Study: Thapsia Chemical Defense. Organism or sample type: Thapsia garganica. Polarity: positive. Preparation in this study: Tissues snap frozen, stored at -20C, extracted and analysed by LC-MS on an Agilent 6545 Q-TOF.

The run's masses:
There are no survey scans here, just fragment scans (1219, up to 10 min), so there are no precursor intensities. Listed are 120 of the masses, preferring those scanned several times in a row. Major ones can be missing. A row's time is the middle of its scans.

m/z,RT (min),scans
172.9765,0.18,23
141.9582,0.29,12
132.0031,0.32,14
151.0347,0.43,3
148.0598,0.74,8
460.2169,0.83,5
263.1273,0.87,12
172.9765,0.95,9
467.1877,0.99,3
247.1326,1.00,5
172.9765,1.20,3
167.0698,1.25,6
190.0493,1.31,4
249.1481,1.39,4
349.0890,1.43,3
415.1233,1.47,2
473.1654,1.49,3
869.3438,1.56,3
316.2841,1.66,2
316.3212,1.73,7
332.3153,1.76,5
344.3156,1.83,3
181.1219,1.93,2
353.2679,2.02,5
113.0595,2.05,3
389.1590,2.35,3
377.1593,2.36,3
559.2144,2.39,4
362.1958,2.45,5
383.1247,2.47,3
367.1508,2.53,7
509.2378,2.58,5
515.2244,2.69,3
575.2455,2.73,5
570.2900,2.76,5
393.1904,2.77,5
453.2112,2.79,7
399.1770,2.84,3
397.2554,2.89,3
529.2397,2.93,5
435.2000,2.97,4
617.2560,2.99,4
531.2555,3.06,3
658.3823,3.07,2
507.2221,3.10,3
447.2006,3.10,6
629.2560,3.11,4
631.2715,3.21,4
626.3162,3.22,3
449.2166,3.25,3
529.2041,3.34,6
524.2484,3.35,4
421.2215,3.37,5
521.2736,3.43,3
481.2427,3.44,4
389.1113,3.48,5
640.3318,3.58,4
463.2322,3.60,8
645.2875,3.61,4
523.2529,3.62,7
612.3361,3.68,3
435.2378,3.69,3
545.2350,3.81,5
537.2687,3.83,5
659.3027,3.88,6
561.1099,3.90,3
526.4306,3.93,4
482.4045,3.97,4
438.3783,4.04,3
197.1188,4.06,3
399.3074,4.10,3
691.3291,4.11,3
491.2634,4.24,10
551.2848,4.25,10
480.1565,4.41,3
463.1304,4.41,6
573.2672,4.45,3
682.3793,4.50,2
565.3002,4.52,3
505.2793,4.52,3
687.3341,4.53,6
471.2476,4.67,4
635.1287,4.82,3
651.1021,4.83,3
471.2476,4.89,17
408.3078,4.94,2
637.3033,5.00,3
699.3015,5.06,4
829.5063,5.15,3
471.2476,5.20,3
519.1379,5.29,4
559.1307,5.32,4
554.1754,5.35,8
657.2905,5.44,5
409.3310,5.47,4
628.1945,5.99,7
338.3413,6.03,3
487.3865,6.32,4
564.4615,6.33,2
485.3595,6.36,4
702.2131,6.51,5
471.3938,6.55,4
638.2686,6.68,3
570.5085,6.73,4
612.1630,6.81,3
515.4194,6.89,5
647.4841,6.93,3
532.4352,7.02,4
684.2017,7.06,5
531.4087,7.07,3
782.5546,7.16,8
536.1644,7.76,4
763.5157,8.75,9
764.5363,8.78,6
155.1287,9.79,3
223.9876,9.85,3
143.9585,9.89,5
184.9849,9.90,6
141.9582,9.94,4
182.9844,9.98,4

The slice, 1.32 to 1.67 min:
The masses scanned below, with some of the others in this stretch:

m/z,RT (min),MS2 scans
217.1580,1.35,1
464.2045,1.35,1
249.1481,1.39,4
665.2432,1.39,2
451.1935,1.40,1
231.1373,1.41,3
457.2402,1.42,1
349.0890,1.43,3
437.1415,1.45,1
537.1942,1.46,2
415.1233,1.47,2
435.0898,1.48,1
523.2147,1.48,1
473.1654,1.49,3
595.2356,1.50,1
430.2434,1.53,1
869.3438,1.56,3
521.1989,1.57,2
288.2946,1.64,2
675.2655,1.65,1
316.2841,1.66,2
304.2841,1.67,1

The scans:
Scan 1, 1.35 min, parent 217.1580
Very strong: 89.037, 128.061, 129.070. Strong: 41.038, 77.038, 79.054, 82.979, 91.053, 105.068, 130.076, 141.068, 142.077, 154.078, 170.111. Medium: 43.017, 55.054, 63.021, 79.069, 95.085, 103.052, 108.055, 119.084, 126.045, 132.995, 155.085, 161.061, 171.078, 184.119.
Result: Ion formula probably C15H21O+. (p = 0.87).
Peak assignments: m/z 155.085 C12H11+ | m/z 142.077 C11H10+• | m/z 129.070 C10H9+ | m/z 128.061 C10H8+• | m/z 95.085 C7H11+ | m/z 91.053 C7H7+ | m/z 89.037 C7H5+ | m/z 79.054 C6H7+ | m/z 77.038 C6H5+ | m/z 55.054 C4H7+ | m/z 43.017 C2H3O+ | m/z 41.038 C3H5+

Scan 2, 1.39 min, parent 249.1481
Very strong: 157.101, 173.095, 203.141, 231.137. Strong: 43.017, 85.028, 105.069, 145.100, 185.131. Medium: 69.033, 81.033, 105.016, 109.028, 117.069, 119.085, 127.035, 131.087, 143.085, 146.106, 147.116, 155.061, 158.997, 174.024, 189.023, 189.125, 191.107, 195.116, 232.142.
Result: Ion C15H21O3+, likely [M+H]+ of C15H20O3; structure open. (p = 1.00).
Peak assignments: m/z 231.137 C15H19O2+ | m/z 203.141 C14H19O+ | m/z 195.116 C15H15+ | m/z 191.107 C12H15O2+ | m/z 189.125 C13H17O+ | m/z 185.131 C14H17+ | m/z 173.095 C12H13O+ | m/z 157.101 C12H13+ | m/z 147.116 C11H15+ | m/z 145.100 C11H13+ | m/z 143.085 C11H11+ | m/z 119.085 C9H11+ | m/z 117.069 C9H9+ | m/z 109.028 C6H5O2+ | m/z 105.069 C8H9+ | m/z 85.028 C4H5O2+ | m/z 81.033 C5H5O+ | m/z 69.033 C4H5O+ | m/z 43.017 C2H3O+
Structure candidates for C15H20O3 [M+H]+, most likely first: parthenolide, C=C1C(=O)OC2C1CCC(C)=CCCC1(C)OC21: 16% | C=C1C(=O)OC2CC(C)C(CCC(C)=O)=CCC12: 9% | C=C1C(=O)OC2CC3(C)C(CCC(C)=O)C3CC12: 6% | other: 69%

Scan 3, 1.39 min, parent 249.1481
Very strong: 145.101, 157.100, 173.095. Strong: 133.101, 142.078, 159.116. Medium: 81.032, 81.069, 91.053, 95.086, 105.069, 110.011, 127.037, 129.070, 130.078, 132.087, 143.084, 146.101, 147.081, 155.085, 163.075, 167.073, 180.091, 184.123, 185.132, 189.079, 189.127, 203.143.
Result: Ion formula C15H21O3+; adduct and structure open. (p = 1.00).
Peak assignments: m/z 203.143 C14H19O+ | m/z 189.127 C13H17O+ | m/z 185.132 C14H17+ | m/z 184.123 C14H16+• | m/z 173.095 C12H13O+ | m/z 163.075 C10H11O2+ | m/z 159.116 C12H15+ | m/z 157.100 C12H13+ | m/z 155.085 C12H11+ | m/z 147.081 C10H11O+ | m/z 145.101 C11H13+ | m/z 143.084 C11H11+ | m/z 142.078 C11H10+• | m/z 133.101 C10H13+ | m/z 130.078 C10H10+• | m/z 129.070 C10H9+ | m/z 105.069 C8H9+ | m/z 95.086 C7H11+ | m/z 91.053 C7H7+ | m/z 81.069 C6H9+ | m/z 81.032 C5H5O+

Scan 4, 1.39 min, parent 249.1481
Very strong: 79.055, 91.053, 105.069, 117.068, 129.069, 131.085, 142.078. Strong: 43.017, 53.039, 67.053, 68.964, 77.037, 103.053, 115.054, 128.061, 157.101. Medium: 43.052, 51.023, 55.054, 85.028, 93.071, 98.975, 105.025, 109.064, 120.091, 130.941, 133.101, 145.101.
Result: Ion C15H21O3+, likely [M+H]+ of C15H20O3; structure open. (p = 0.99).
Peak assignments: m/z 157.101 C12H13+ | m/z 145.101 C11H13+ | m/z 142.078 C11H10+• | m/z 133.101 C10H13+ | m/z 131.085 C10H11+ | m/z 129.069 C10H9+ | m/z 128.061 C10H8+• | m/z 115.054 C9H7+ | m/z 109.064 C7H9O+ | m/z 105.069 C8H9+ | m/z 91.053 C7H7+ | m/z 85.028 C4H5O2+ | m/z 79.055 C6H7+ | m/z 67.053 C5H7+ | m/z 55.054 C4H7+ | m/z 53.039 C4H5+ | m/z 51.023 C4H3+ | m/z 43.017 C2H3O+

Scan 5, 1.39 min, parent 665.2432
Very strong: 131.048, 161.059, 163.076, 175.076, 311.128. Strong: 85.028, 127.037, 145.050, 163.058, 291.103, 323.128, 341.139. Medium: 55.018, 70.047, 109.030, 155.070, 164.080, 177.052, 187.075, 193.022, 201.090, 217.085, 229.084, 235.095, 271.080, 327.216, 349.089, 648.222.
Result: Ion formula probably C32H41O15+. (p = 0.67).
Peak assignments: m/z 349.089 C17H17O8+ | m/z 341.139 C20H21O5+ | m/z 327.216 C18H31O5+ | m/z 323.128 C20H19O4+ | m/z 311.128 C19H19O4+ | m/z 271.080 C12H15O7+ | m/z 235.095 C13H15O4+ | m/z 229.084 C14H13O3+ | m/z 217.085 C13H13O3+ | m/z 201.090 C13H13O2+ | m/z 187.075 C12H11O2+ | m/z 175.076 C11H11O2+ | m/z 163.076 C10H11O2+ | m/z 161.059 C10H9O2+ | m/z 155.070 C8H11O3+ | m/z 145.050 C6H9O4+ | m/z 131.048 C9H7O+ | m/z 85.028 C4H5O2+ | m/z 55.018 C3H3O+
Structure candidates for C32H42O16 [M+H-H2O]+, most likely first: Pinoresinol diglucoside, COc1cc(C2OCC3C(c4ccc(OC5OC(CO)C(O)C(O)C5O)c(OC)c4)OCC23)ccc1OC1OC(CO)C(O)C(O)C1O: 10% | other: 90%

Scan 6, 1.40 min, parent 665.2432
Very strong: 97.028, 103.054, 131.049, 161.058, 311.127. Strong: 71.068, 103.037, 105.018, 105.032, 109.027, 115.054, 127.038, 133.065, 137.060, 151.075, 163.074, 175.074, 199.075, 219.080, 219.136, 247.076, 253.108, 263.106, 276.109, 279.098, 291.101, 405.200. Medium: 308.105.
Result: Fragments with one fitting formula: 115.054 C9H7+, 105.018 C3H5O4+, 103.054 C8H7+.

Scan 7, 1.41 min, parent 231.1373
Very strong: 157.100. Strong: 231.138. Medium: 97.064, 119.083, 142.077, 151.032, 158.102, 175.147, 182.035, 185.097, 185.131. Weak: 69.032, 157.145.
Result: Comes out with scan 2, and together they fit one molecule, C15H20O3, as [M+H]+ there and [M+H-H2O]+ here. That would make the ion C15H19O2+.
Peak assignments: m/z 231.138 precursor | m/z 185.131 C14H17+ | m/z 175.147 C13H19+ | m/z 157.100 C12H13+ | m/z 142.077 C11H10+• | m/z 97.064 C6H9O+

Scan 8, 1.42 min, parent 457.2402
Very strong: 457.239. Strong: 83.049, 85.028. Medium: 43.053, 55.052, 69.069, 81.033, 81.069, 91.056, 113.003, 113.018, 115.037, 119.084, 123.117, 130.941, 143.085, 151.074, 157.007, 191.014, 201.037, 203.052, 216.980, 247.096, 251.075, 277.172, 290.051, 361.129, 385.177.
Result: Fragments with one fitting formula: 143.085 C11H11+, 123.117 C9H15+, 85.028 C4H5O2+, 81.069 C6H9+, 69.069 C5H9+, 43.053 C3H7+.

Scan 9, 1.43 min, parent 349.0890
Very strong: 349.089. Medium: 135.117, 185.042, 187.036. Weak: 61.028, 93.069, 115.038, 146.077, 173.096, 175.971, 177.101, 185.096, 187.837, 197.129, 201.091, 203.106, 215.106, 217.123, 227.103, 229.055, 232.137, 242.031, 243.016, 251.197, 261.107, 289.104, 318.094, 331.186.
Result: [M+Na]+ of C15H18O8; probably O=C(O)C=Cc1ccccc1OC1OC(CO)C(O)C(O)C1O or a near isomer. (p = 0.80).
Peak assignments: m/z 349.089 precursor | m/z 227.103 C13H16NaO2+ | m/z 203.106 C13H15O2+ | m/z 201.091 C13H13O2+ | m/z 187.036 C9H8NaO3+ | m/z 185.096 C13H13O+ | m/z 185.042 C6H10NaO5+ | m/z 173.096 C12H13O+ | m/z 135.117 C10H15+ | m/z 115.038 C5H7O3+ | m/z 93.069 C7H9+ | m/z 61.028 C2H5O2+
Structure candidates for C15H18O8 [M+Na]+, most likely first: O=C(O)C=Cc1ccccc1OC1OC(CO)C(O)C(O)C1O: 44% | O=C(O)C(=Cc1ccccc1)OC1OC(CO)C(O)C(O)C1O: 7% | O=C(O)C=Cc1ccc(OC2OC(CO)C(O)C(O)C2O)cc1: 5% | Coumaroyl Hexoside, O=C(C=Cc1ccc(O)cc1)OC1OC(CO)C(O)C(O)C1O: 3% | O=C(C=Cc1ccccc1O)OC1OC(CO)C(O)C(O)C1O: 3% | other: 38%

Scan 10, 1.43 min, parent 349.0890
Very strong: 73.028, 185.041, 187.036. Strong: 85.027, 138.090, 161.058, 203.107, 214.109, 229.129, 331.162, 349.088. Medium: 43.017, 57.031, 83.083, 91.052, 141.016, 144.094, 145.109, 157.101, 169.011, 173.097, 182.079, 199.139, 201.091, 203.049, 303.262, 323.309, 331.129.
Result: Ion C15H18NaO8+, likely [M+Na]+ of C15H18O8; structure open. (p = 0.79).
Peak assignments: m/z 349.088 precursor | m/z 203.107 C13H15O2+ | m/z 201.091 C13H13O2+ | m/z 187.036 C9H8NaO3+ | m/z 185.041 C6H10NaO5+ | m/z 173.097 C12H13O+ | m/z 161.058 C10H9O2+ | m/z 157.101 C12H13+ | m/z 141.016 C4H6NaO4+ | m/z 85.027 C2H6NaO2+ | m/z 73.028 C3H5O2+ | m/z 43.017 C2H3O+
Structure candidates for C15H18O8 [M+Na]+, most likely first: O=C(O)C=Cc1ccccc1OC1OC(CO)C(O)C(O)C1O: 10% | O=C(O)C=Cc1ccc(OC2OC(CO)C(O)C(O)C2O)cc1: 7% | Coumaroyl Hexoside, O=C(C=Cc1ccc(O)cc1)OC1OC(CO)C(O)C(O)C1O: 6% | other: 77%

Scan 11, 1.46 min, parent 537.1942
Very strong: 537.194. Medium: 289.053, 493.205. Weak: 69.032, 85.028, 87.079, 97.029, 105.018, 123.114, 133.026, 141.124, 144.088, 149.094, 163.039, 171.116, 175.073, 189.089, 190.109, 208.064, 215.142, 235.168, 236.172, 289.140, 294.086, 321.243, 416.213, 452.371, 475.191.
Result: Ion formula probably C24H34NaO12+. (p = 0.83).
Peak assignments: m/z 537.194 precursor | m/z 493.205 C23H34NaO10+ | m/z 475.191 C23H32NaO9+ | m/z 321.243 C20H33O3+ | m/z 289.140 C15H22NaO4+ | m/z 215.142 C15H19O+ | m/z 189.089 C10H14NaO2+ | m/z 175.073 C9H12NaO2+ | m/z 171.116 C13H15+ | m/z 163.039 C9H7O3+ | m/z 149.094 C8H14NaO+ | m/z 133.026 C6H6NaO2+ | m/z 105.018 C3H5O4+ | m/z 97.029 C5H5O2+ | m/z 85.028 C4H5O2+ | m/z 69.032 C2H6NaO+

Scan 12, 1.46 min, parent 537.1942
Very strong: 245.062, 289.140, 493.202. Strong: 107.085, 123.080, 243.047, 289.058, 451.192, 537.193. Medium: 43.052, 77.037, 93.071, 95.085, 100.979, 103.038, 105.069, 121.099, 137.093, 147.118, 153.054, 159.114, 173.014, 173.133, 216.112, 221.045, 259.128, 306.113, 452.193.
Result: Ion formula probably C24H34NaO12+. (p = 0.79).
Peak assignments: m/z 537.193 precursor | m/z 493.202 C23H34NaO10+ | m/z 451.192 C21H32NaO9+ | m/z 289.140 C15H22NaO4+ | m/z 259.128 C14H20NaO3+ | m/z 245.062 C8H14NaO7+ | m/z 243.047 C8H12NaO7+ | m/z 221.045 C11H9O5+ | m/z 216.112 C12H17NaO2+• | m/z 173.133 C13H17+ | m/z 153.054 C8H9O3+ | m/z 137.093 C7H14NaO+ | m/z 123.080 C8H11O+ | m/z 107.085 C8H11+ | m/z 105.069 C8H9+ | m/z 103.038 C4H7O3+ | m/z 95.085 C7H11+ | m/z 93.071 C7H9+ | m/z 77.037 C6H5+

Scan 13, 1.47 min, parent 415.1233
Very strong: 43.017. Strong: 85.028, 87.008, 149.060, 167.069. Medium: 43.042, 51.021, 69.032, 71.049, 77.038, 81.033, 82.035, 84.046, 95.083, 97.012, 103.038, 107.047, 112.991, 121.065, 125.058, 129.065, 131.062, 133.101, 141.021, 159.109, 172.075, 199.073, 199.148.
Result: Ion C18H23O11+, likely [M+H]+ of C18H22O11; structure open. (p = 0.95).
Peak assignments: m/z 199.073 C13H11O2+ | m/z 167.069 C9H11O3+ | m/z 149.060 C9H9O2+ | m/z 133.101 C10H13+ | m/z 125.058 C7H9O2+ | m/z 121.065 C8H9O+ | m/z 103.038 C4H7O3+ | m/z 87.008 C3H3O3+ | m/z 85.028 C4H5O2+ | m/z 81.033 C5H5O+ | m/z 77.038 C6H5+ | m/z 71.049 C4H7O+ | m/z 69.032 C4H5O+ | m/z 43.017 C2H3O+

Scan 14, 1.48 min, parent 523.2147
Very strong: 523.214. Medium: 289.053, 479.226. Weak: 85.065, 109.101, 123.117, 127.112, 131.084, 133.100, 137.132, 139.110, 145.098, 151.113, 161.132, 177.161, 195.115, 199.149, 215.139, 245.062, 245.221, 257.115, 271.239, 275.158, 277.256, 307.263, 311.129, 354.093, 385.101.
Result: Ion formula probably C24H36NaO11+. (p = 0.82).
Peak assignments: m/z 523.214 precursor | m/z 479.226 C23H36NaO9+ | m/z 307.263 C20H35O2+ | m/z 245.062 C8H14NaO7+ | m/z 215.139 C13H20NaO+ | m/z 199.149 C15H19+ | m/z 161.132 C12H17+ | m/z 139.110 C7H16NaO+ | m/z 137.132 C10H17+ | m/z 133.100 C10H13+ | m/z 127.112 C8H15O+ | m/z 123.117 C9H15+ | m/z 109.101 C8H13+ | m/z 85.065 C5H9O+

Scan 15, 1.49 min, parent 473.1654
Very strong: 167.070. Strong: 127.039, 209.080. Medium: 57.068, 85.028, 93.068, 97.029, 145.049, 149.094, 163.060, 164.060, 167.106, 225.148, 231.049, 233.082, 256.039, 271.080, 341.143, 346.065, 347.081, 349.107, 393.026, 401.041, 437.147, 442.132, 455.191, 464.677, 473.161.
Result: Ion formula probably C21H29O12+. (p = 0.88).
Peak assignments: m/z 473.161 precursor | m/z 341.143 C13H25O10+ | m/z 271.080 C12H15O7+ | m/z 231.049 C9H11O7+ | m/z 225.148 C13H21O3+ | m/z 209.080 C11H13O4+ | m/z 167.106 C10H15O2+ | m/z 167.070 C9H11O3+ | m/z 163.060 C6H11O5+ | m/z 145.049 C6H9O4+ | m/z 127.039 C6H7O3+ | m/z 97.029 C5H5O2+ | m/z 93.068 C7H9+ | m/z 85.028 C4H5O2+

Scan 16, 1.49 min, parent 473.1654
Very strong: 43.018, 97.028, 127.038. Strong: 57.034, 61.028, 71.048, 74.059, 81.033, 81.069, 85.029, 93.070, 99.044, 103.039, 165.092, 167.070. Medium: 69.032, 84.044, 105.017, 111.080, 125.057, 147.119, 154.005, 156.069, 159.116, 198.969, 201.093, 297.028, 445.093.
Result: Ion formula probably C21H29O12+. (p = 0.84).
Peak assignments: m/z 167.070 C9H11O3+ | m/z 159.116 C12H15+ | m/z 127.038 C6H7O3+ | m/z 111.080 C7H11O+ | m/z 105.017 C3H5O4+ | m/z 103.039 C4H7O3+ | m/z 99.044 C5H7O2+ | m/z 97.028 C5H5O2+ | m/z 93.070 C7H9+ | m/z 85.029 C4H5O2+ | m/z 81.069 C6H9+ | m/z 81.033 C5H5O+ | m/z 71.048 C4H7O+ | m/z 61.028 C2H5O2+ | m/z 57.034 C3H5O+ | m/z 43.018 C2H3O+

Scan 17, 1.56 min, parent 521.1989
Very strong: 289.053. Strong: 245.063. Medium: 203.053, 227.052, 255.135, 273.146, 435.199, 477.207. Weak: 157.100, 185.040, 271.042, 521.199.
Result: Ion C24H34NaO11+, likely [M+Na]+ of C24H34O11; structure open. (p = 0.82).
Peak assignments: m/z 521.199 precursor | m/z 477.207 C23H34NaO9+ | m/z 435.199 C21H32NaO8+ | m/z 271.042 C9H12NaO8+ | m/z 255.135 C15H20NaO2+ | m/z 227.052 C8H12NaO6+ | m/z 203.053 C6H12NaO6+ | m/z 157.100 C12H13+

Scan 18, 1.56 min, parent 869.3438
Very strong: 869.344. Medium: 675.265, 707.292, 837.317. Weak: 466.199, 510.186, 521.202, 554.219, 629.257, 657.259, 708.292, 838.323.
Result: Ion C42H53N4O16+, likely [M+H]+ of C42H52N4O16; structure open. (p = 0.87). Likely class: Tetrapyrroles and derivatives.
Peak assignments: m/z 869.344 precursor | m/z 837.317 C41H49N4O15+ | m/z 707.292 C36H43N4O11+

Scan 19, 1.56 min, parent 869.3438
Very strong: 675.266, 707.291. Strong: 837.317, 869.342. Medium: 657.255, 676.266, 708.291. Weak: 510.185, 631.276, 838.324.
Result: Ion C42H53N4O16+, likely [M+H]+ of C42H52N4O16; structure open. (p = 0.87). Likely class: Tetrapyrroles and derivatives.
Peak assignments: m/z 869.342 precursor | m/z 837.317 C41H49N4O15+ | m/z 707.291 C36H43N4O11+

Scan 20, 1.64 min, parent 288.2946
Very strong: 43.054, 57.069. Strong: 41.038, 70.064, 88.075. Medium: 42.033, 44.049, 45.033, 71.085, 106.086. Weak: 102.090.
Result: Fragments with one fitting formula: 88.075 C4H10NO+, 71.085 C5H11+, 70.064 C4H8N+, 57.069 C4H9+, 45.033 C2H5O+, 44.049 C2H6N+, 43.054 C3H7+, 42.033 C2H4N+, 41.038 C3H5+.

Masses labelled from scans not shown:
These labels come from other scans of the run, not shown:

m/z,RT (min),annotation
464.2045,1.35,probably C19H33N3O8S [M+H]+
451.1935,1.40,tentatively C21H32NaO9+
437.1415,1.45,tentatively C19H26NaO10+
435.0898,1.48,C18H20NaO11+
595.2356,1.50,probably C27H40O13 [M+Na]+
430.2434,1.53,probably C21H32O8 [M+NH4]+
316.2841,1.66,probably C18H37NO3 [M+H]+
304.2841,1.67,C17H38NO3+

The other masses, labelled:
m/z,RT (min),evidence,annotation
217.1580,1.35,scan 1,tentatively C15H21O+
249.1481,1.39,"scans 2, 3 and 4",probably C15H20O3 [M+H]+
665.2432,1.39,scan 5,tentatively C32H41O15+
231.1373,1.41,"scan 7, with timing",probably [M+H-H2O]+ of the molecule that gives 249.1481 (C15H20O3)
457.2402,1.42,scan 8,unknown
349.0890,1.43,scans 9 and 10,"likely O=C(O)C=Cc1ccccc1OC1OC(CO)C(O)C(O)C1O or an isomer, C15H18O8 [M+Na]+"
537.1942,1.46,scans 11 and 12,tentatively C24H34NaO12+
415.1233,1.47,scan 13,probably C18H22O11 [M+H]+
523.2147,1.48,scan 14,tentatively C24H36NaO11+
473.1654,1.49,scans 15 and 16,tentatively C21H29O12+
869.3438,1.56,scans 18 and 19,probably C42H52N4O16 [M+H]+
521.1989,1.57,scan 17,probably C24H34O11 [M+Na]+
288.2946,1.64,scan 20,unknown
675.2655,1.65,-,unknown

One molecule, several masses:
- At 1.39 min, 2 masses probably come from one molecule, C15H20O3: 249.1481 [M+H]+ and 231.1373 [M+H-H2O]+.